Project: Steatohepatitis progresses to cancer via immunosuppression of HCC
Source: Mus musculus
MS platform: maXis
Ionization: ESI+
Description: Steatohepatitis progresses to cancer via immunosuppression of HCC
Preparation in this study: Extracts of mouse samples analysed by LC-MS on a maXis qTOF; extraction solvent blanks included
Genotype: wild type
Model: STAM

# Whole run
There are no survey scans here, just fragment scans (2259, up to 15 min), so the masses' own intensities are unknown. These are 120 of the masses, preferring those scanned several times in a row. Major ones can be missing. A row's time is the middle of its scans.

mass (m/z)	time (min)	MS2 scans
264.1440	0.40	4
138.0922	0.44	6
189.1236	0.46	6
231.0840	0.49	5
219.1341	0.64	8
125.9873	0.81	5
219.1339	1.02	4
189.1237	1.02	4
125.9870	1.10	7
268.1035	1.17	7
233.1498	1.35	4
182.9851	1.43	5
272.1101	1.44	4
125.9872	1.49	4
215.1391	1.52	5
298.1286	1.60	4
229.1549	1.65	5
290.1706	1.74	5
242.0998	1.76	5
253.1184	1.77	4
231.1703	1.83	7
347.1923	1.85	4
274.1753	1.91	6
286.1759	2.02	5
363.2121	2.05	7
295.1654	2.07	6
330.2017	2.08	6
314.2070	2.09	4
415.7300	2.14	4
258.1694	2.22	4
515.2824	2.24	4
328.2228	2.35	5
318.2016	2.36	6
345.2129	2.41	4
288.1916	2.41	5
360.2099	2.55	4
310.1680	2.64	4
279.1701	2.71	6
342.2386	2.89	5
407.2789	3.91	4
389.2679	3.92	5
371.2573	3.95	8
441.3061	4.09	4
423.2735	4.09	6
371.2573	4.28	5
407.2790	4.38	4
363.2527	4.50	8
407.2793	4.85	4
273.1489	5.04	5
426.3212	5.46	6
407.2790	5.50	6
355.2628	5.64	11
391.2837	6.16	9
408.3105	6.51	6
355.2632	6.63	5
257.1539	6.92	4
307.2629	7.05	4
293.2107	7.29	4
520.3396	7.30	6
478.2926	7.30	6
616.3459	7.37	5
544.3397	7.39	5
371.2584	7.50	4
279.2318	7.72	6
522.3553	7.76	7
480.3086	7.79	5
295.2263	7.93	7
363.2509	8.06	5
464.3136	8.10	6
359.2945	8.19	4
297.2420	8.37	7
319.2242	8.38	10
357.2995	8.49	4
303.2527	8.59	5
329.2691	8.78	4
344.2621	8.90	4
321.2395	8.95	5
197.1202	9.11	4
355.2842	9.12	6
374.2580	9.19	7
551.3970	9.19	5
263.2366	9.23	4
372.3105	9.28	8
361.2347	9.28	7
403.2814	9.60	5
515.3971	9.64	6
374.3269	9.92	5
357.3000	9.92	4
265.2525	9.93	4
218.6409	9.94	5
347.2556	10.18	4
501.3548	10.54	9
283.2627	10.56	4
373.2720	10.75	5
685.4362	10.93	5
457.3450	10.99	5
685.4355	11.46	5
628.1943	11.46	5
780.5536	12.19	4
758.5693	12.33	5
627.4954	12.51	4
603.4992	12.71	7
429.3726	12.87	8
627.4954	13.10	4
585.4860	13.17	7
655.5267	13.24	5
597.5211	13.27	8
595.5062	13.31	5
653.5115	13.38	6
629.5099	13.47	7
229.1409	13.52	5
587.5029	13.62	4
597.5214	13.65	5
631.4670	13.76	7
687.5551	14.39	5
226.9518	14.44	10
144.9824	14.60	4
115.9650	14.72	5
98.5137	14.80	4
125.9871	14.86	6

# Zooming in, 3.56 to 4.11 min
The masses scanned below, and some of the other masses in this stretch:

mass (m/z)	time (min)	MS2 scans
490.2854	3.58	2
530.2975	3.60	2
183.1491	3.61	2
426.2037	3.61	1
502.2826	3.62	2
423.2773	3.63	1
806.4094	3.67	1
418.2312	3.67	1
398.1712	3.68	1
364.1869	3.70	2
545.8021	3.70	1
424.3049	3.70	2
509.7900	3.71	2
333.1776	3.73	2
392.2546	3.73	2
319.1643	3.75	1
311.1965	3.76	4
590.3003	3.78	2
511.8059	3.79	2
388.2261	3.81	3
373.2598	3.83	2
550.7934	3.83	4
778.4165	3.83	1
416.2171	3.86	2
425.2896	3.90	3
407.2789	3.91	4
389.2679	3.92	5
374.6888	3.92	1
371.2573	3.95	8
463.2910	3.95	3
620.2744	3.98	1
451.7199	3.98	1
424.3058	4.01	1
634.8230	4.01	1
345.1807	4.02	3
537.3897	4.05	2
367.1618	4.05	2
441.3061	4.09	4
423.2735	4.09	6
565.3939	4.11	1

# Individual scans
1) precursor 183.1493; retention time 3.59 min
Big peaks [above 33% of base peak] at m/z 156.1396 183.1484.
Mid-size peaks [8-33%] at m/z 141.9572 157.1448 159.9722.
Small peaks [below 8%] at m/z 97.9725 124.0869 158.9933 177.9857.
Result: Likely formula C10H18N2O ([M+H]+, ion C10H19N2O+). A better scan would help confirm this.
Assigned peaks: 156.1396: C9H18NO+; 183.1484: C10H19N2O+ precursor

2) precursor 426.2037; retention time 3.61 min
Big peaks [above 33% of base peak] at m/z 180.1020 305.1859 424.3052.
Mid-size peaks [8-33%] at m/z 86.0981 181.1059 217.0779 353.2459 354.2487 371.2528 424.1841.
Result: Unassigned.

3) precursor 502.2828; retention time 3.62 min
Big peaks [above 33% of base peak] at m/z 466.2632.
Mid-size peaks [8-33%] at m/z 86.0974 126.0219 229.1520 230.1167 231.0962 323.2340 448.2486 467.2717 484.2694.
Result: Likely formula C25H43NO7S ([M+H]+, ion C25H44NO7S+). Likely class: Steroids and steroid derivatives.
Possible structures for C25H43NO7S [M+H]+ (probability): CC(CC(=O)NCCS(=O)(=O)O)C1CCC2C3C(O)C(O)C4CC(O)CCC4(C)C3CCC12C (in silico), p=0.14; CC(CC(=O)NCCS(=O)(=O)O)C1CCC2C3C(O)CC4CC(O)CCC4(C)C3CC(O)C12C, p=0.06; something else, p=0.80
Assigned peaks: 86.0974: C5H12N+; 126.0219: C2H8NO3S+; 466.2632: C25H40NO5S+; 467.2717: C25H41NO5S+•

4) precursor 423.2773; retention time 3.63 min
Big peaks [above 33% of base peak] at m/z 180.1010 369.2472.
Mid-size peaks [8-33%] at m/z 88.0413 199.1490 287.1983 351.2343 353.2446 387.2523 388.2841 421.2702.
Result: Precursor loses 3 H2O to 369.2472.

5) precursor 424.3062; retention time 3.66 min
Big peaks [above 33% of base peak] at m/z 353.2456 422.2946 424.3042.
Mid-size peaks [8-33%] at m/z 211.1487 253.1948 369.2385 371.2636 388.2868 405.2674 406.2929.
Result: Precursor loses 2 H2O to 388.2868.

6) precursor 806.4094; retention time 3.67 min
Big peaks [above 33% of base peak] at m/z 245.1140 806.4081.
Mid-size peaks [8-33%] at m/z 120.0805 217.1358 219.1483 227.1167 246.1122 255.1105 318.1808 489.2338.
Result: Likely formula C41H55N7O10 ([M+H]+, ion C41H56N7O10+).
Possible structures for C41H55N7O10 [M+H]+ (probability): CC(NC(=O)C(NC(=O)C(N)Cc1ccccc1)C(C)C)C(=O)N1CCCC1C(=O)NC(Cc1ccccc1)C(=O)N1CCCC1C(=O)NC(CCC(=O)O)C(=O)O, p=0.38; CCC(C)C(NC(=O)C(CC(=O)O)NC(=O)C(C)NC(=O)C(Cc1ccccc1)NC(C)=O)C(=O)NC(C(=O)NC(Cc1c[nH]c2ccccc12)C(=O)O)C(C)CC, p=0.03; something else, p=0.59
Assigned peaks: 120.0805: C8H10N+; 245.1140: C10H17N2O5+; 246.1122: C12H14N4O2+•; 255.1105: C10H15N4O4+; 806.4081: C41H56N7O10+ precursor

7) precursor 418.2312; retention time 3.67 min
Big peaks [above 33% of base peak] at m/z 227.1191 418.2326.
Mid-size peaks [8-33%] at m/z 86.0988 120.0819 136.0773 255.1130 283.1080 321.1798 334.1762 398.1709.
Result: Ion formula probably C20H33N3NaO5+. This ion alone may not settle the call.

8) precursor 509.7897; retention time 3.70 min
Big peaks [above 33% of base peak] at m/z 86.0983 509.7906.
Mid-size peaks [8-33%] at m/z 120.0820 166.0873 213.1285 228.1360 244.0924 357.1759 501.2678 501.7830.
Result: Low-mass fragments fit 166.0873 C9H12NO2+.

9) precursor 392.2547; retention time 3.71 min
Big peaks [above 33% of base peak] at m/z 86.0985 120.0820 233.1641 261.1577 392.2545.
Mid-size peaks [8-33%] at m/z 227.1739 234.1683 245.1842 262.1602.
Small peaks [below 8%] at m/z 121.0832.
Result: Composition C21H34N3O4+; not identified further. A better scan would help confirm this.

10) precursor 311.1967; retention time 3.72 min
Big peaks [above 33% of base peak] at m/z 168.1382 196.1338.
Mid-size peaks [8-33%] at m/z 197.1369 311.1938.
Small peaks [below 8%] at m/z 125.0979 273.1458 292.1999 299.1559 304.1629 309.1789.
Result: Likely formula C16H26N2O4 ([M+H]+, ion C16H27N2O4+). Likely class: Carboxylic acids and derivatives.
Possible structures for C16H26N2O4 [M+H]+ (probability): C=CCC(NC(=O)C1CCCN1C(=O)CCCCC)C(=O)O, p=0.07; CCCC1CC(=O)N(C(CC)C(=O)N2CCCC2C(=O)O)C1 (in silico), p=0.05; something else, p=0.88
Assigned peaks: 168.1382: C10H18NO+; 196.1338: C11H18NO2+

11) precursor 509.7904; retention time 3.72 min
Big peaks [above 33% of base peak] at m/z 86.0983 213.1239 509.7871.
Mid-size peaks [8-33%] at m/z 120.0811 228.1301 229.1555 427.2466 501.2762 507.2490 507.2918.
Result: Low-mass fragments fit 120.0811 C8H10N+. Commonly read as 120.0811 (phenylalanine immonium), though other structures fit.

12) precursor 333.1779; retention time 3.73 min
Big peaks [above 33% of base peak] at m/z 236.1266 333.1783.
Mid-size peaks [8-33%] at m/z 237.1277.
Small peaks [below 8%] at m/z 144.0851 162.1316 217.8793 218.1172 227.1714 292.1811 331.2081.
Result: Comes out with scan 10, and the two masses fit one molecule, C16H26N2O4, as [M+H]+ there and [M+Na]+ here. The ion is then C16H26N2NaO4+.
Assigned peaks: 236.1266: C11H19NNaO3+; 333.1783: C16H26N2NaO4+ precursor

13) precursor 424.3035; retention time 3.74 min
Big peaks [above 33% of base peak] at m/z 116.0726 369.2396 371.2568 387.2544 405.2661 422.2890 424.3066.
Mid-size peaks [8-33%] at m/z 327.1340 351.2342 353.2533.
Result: Ion formula probably C24H42NO5+. A better scan would help confirm this.

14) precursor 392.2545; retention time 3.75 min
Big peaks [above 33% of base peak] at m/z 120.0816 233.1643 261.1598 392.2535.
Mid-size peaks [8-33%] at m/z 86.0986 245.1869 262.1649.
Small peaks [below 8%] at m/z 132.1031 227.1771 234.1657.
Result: Tentatively Phe-Leu-Leu, CC(C)CC(NC(=O)C(CC(C)C)NC(=O)C(N)Cc1ccccc1)C(=O)O or a related isomer (C21H33N3O4, [M+H]+). Likely class: Polypeptides.
Possible structures for C21H33N3O4 [M+H]+ (probability): Phe-Leu-Leu, CC(C)CC(NC(=O)C(CC(C)C)NC(=O)C(N)Cc1ccccc1)C(=O)O, p=0.34; Phe-Leu-Ile, CCC(C)C(NC(=O)C(CC(C)C)NC(=O)C(N)Cc1ccccc1)C(=O)O, p=0.14; Phe-Ile-Leu, CCC(C)C(NC(=O)C(N)Cc1ccccc1)C(=O)NC(CC(C)C)C(=O)O, p=0.08; Phe-Ile-Ile, CCC(C)C(NC(=O)C(NC(=O)C(N)Cc1ccccc1)C(C)CC)C(=O)O, p=0.05; something else, p=0.39
Assigned peaks: 120.0816: C8H10N+; 245.1869: C12H25N2O3+; 261.1598: C15H21N2O2+; 392.2535: C21H34N3O4+ precursor

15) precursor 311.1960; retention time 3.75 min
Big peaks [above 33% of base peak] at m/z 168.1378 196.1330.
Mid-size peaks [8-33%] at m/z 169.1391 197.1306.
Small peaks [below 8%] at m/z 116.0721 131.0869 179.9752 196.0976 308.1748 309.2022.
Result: Likely formula C16H26N2O4 ([M+H]+, ion C16H27N2O4+). Likely class: Carboxylic acids and derivatives.
Assigned peaks: 131.0869: C10H11+; 196.0976: C10H14NO3+; 196.1330: C11H18NO2+

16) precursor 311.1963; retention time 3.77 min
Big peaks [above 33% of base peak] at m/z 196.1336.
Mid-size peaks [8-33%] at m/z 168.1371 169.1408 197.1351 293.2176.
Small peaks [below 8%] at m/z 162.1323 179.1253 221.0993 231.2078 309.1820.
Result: Likely formula C16H26N2O4 ([M+H]+, ion C16H27N2O4+).
Assigned peaks: 196.1336: C11H18NO2+

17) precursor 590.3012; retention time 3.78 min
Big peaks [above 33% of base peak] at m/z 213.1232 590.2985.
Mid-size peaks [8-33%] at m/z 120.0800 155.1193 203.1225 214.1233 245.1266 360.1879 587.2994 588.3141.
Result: Unassigned.

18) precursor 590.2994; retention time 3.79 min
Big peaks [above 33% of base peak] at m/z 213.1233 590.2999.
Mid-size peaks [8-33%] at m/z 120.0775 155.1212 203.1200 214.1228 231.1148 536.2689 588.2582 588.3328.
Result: Likely formula C29H43N5O6S ([M+H]+, ion C29H44N5O6S+). A better scan would help confirm this.
Possible structures for C29H43N5O6S [M+H]+ (probability): CSCCC(NC(=O)C(N)C(C)C)C(=O)NC(Cc1ccccc1)C(=O)N1CCCC1C(=O)N1CCCC1C(=O)O (in silico), p=0.16; something else, p=0.84
Assigned peaks: 120.0775: C3H10N3O2+; 213.1233: C10H17N2O3+; 214.1228: C14H16NO+; 590.2999: C29H44N5O6S+ precursor

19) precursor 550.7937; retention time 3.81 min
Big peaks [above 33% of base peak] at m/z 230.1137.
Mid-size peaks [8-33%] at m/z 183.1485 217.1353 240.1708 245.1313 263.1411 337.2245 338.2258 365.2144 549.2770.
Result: Unassigned.

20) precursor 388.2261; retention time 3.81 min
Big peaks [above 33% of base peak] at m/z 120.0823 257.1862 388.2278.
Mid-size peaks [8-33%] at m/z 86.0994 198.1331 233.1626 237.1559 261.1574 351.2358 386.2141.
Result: No confident match or formula.

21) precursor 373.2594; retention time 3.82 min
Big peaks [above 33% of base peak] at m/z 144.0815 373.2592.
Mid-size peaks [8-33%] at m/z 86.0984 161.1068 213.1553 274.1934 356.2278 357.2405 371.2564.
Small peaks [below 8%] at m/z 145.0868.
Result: Composition C21H33N4O2+; not identified further. A better scan would help confirm this.

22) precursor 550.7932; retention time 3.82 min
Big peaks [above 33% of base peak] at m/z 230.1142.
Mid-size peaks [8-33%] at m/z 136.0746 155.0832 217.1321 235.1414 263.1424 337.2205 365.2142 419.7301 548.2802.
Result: Not annotated.

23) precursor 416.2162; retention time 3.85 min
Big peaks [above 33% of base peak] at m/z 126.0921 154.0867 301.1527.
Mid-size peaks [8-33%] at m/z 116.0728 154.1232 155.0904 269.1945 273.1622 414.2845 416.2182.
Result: Ion formula probably C22H30N3O5+. A better scan would help confirm this.

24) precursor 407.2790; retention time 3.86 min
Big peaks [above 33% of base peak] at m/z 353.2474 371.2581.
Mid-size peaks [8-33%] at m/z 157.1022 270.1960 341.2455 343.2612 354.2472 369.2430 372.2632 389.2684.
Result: Composition C24H39O5+; not identified further. A better scan would help confirm this.
Assigned peaks: 157.1022: C12H13+; 353.2474: C24H33O2+; 371.2581: C24H35O3+

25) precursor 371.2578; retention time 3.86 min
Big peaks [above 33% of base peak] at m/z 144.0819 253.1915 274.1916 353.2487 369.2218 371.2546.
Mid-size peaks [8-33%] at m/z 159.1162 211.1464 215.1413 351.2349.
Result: Precursor loses H2O to 353.2487. Low-mass fragments fit 144.0819 C10H10N+.

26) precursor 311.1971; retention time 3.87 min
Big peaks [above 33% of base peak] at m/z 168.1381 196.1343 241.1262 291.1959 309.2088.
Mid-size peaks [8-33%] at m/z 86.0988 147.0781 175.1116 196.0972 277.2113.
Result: Ion formula probably C16H27N2O4+. A better scan would help confirm this. Some main peaks are unassigned, so the spectrum may be mixed.

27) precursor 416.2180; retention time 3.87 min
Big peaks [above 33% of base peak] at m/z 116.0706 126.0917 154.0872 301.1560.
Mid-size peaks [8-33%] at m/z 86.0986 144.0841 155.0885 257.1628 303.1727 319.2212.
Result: Ion formula probably C22H30N3O5+.
Assigned peaks: 116.0706: C5H10NO2+; 126.0917: C7H12NO+; 154.0872: C8H12NO2+; 301.1560: C17H21N2O3+; 303.1727: C17H23N2O3+

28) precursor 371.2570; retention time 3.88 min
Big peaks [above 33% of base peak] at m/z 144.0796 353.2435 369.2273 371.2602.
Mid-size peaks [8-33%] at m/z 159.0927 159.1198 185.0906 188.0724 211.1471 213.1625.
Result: Low-mass fragments fit 159.0927 C10H11N2+. Commonly read as 159.0927 (tryptophan immonium), though other structures fit.

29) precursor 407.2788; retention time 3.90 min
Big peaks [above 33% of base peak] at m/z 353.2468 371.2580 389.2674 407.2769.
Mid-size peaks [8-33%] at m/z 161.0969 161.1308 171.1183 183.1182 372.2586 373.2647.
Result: Composition C24H39O5+; not identified further.

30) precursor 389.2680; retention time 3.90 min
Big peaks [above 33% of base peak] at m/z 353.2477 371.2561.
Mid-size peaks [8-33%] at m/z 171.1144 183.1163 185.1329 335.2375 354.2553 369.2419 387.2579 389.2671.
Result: Precursor loses 2 H2O to 353.2477, 3 H2O to 335.2375.

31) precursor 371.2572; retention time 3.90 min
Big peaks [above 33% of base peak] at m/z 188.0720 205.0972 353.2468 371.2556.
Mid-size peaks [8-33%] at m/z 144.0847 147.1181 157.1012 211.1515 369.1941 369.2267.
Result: Low-mass fragments fit 157.1012 C12H13+, 147.1181 C11H15+.

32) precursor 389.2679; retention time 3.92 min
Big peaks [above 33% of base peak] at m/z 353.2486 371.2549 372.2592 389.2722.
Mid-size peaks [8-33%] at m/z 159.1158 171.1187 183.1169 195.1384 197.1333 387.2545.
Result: Composition C24H37O4+; not identified further.

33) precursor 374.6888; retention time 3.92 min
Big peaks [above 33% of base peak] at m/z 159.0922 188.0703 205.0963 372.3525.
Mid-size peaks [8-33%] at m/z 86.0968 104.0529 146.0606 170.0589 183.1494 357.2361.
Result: Low-mass fragments fit 159.0922 C10H11N2+, 86.0968 C5H12N+. Commonly read as 159.0922 (tryptophan immonium), 86.0968 (leucine or isoleucine immonium), though other structures fit.

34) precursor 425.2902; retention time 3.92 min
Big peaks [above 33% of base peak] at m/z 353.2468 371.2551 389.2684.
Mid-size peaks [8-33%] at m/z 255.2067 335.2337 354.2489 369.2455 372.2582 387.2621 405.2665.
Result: Composition C24H41O6+; not identified further.

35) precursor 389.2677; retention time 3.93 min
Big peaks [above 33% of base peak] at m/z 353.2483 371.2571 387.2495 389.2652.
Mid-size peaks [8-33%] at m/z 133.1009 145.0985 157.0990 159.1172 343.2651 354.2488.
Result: Precursor loses 2 H2O to 353.2483. Low-mass fragments fit 159.1172 C12H15+.

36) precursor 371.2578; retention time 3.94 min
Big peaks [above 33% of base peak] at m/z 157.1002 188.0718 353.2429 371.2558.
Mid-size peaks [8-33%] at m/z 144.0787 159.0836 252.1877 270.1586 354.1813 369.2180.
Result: Unassigned.

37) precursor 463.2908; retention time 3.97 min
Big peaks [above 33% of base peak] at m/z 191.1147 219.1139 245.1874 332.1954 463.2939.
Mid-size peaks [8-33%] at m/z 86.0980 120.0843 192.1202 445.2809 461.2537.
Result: Composition C24H39N4O5+; not identified further.

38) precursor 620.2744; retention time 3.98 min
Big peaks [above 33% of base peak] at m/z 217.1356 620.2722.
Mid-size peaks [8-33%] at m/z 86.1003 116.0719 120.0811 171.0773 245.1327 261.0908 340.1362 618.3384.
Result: Low-mass fragments fit 171.0773 C7H11N2O3+, 120.0811 C8H10N+. Commonly read as 120.0811 (phenylalanine immonium), though other structures fit.

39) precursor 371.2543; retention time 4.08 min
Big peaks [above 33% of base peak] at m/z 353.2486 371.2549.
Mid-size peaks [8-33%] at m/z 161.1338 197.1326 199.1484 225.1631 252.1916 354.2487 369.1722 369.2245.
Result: Low-mass fragments fit 161.1338 C12H17+.

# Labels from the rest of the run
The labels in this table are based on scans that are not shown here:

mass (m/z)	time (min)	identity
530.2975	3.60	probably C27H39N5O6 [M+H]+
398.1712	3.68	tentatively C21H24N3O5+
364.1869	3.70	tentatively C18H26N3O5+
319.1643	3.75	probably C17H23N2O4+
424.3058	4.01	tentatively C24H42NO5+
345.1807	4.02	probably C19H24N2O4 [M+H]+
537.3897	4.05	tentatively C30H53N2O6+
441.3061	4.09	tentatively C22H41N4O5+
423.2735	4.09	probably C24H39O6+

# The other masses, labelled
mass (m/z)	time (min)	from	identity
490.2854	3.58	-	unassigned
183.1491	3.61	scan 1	probably C10H18N2O [M+H]+
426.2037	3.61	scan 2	unassigned
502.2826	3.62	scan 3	probably C25H43NO7S [M+H]+
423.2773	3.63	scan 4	unassigned
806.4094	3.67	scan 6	probably C41H55N7O10 [M+H]+
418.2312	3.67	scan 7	tentatively C20H33N3NaO5+
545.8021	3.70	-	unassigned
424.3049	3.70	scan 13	tentatively C24H42NO5+
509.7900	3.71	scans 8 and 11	unassigned
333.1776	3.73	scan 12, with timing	probably [M+Na]+ of the molecule that gives 311.1965 (C16H26N2O4)
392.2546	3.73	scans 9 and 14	tentatively Phe-Leu-Leu or an isomer, C21H33N3O4 [M+H]+
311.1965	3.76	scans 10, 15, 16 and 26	probably C16H26N2O4 [M+H]+
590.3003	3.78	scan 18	probably C29H43N5O6S [M+H]+
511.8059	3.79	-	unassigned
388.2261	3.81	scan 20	unassigned
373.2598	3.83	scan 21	probably C21H33N4O2+
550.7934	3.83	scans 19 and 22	unassigned
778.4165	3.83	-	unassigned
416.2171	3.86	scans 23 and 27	tentatively C22H30N3O5+
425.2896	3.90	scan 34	probably C24H41O6+
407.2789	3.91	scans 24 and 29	probably C24H39O5+
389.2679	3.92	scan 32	probably C24H37O4+
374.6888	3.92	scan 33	unassigned
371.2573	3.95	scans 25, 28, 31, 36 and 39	unassigned
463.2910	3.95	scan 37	probably C24H39N4O5+
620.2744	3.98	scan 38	unassigned
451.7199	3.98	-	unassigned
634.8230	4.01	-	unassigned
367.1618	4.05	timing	probably [M+Na]+ of the molecule that gives 345.1807 (C19H24N2O4)
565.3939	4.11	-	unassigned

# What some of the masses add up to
- At 3.76 min, 2 masses probably come from one molecule, C16H26N2O4: 311.1965 [M+H]+ and 333.1776 [M+Na]+.
- At 4.02 min, 2 masses probably come from one molecule, C19H24N2O4: 345.1807 [M+H]+ and 367.1618 [M+Na]+.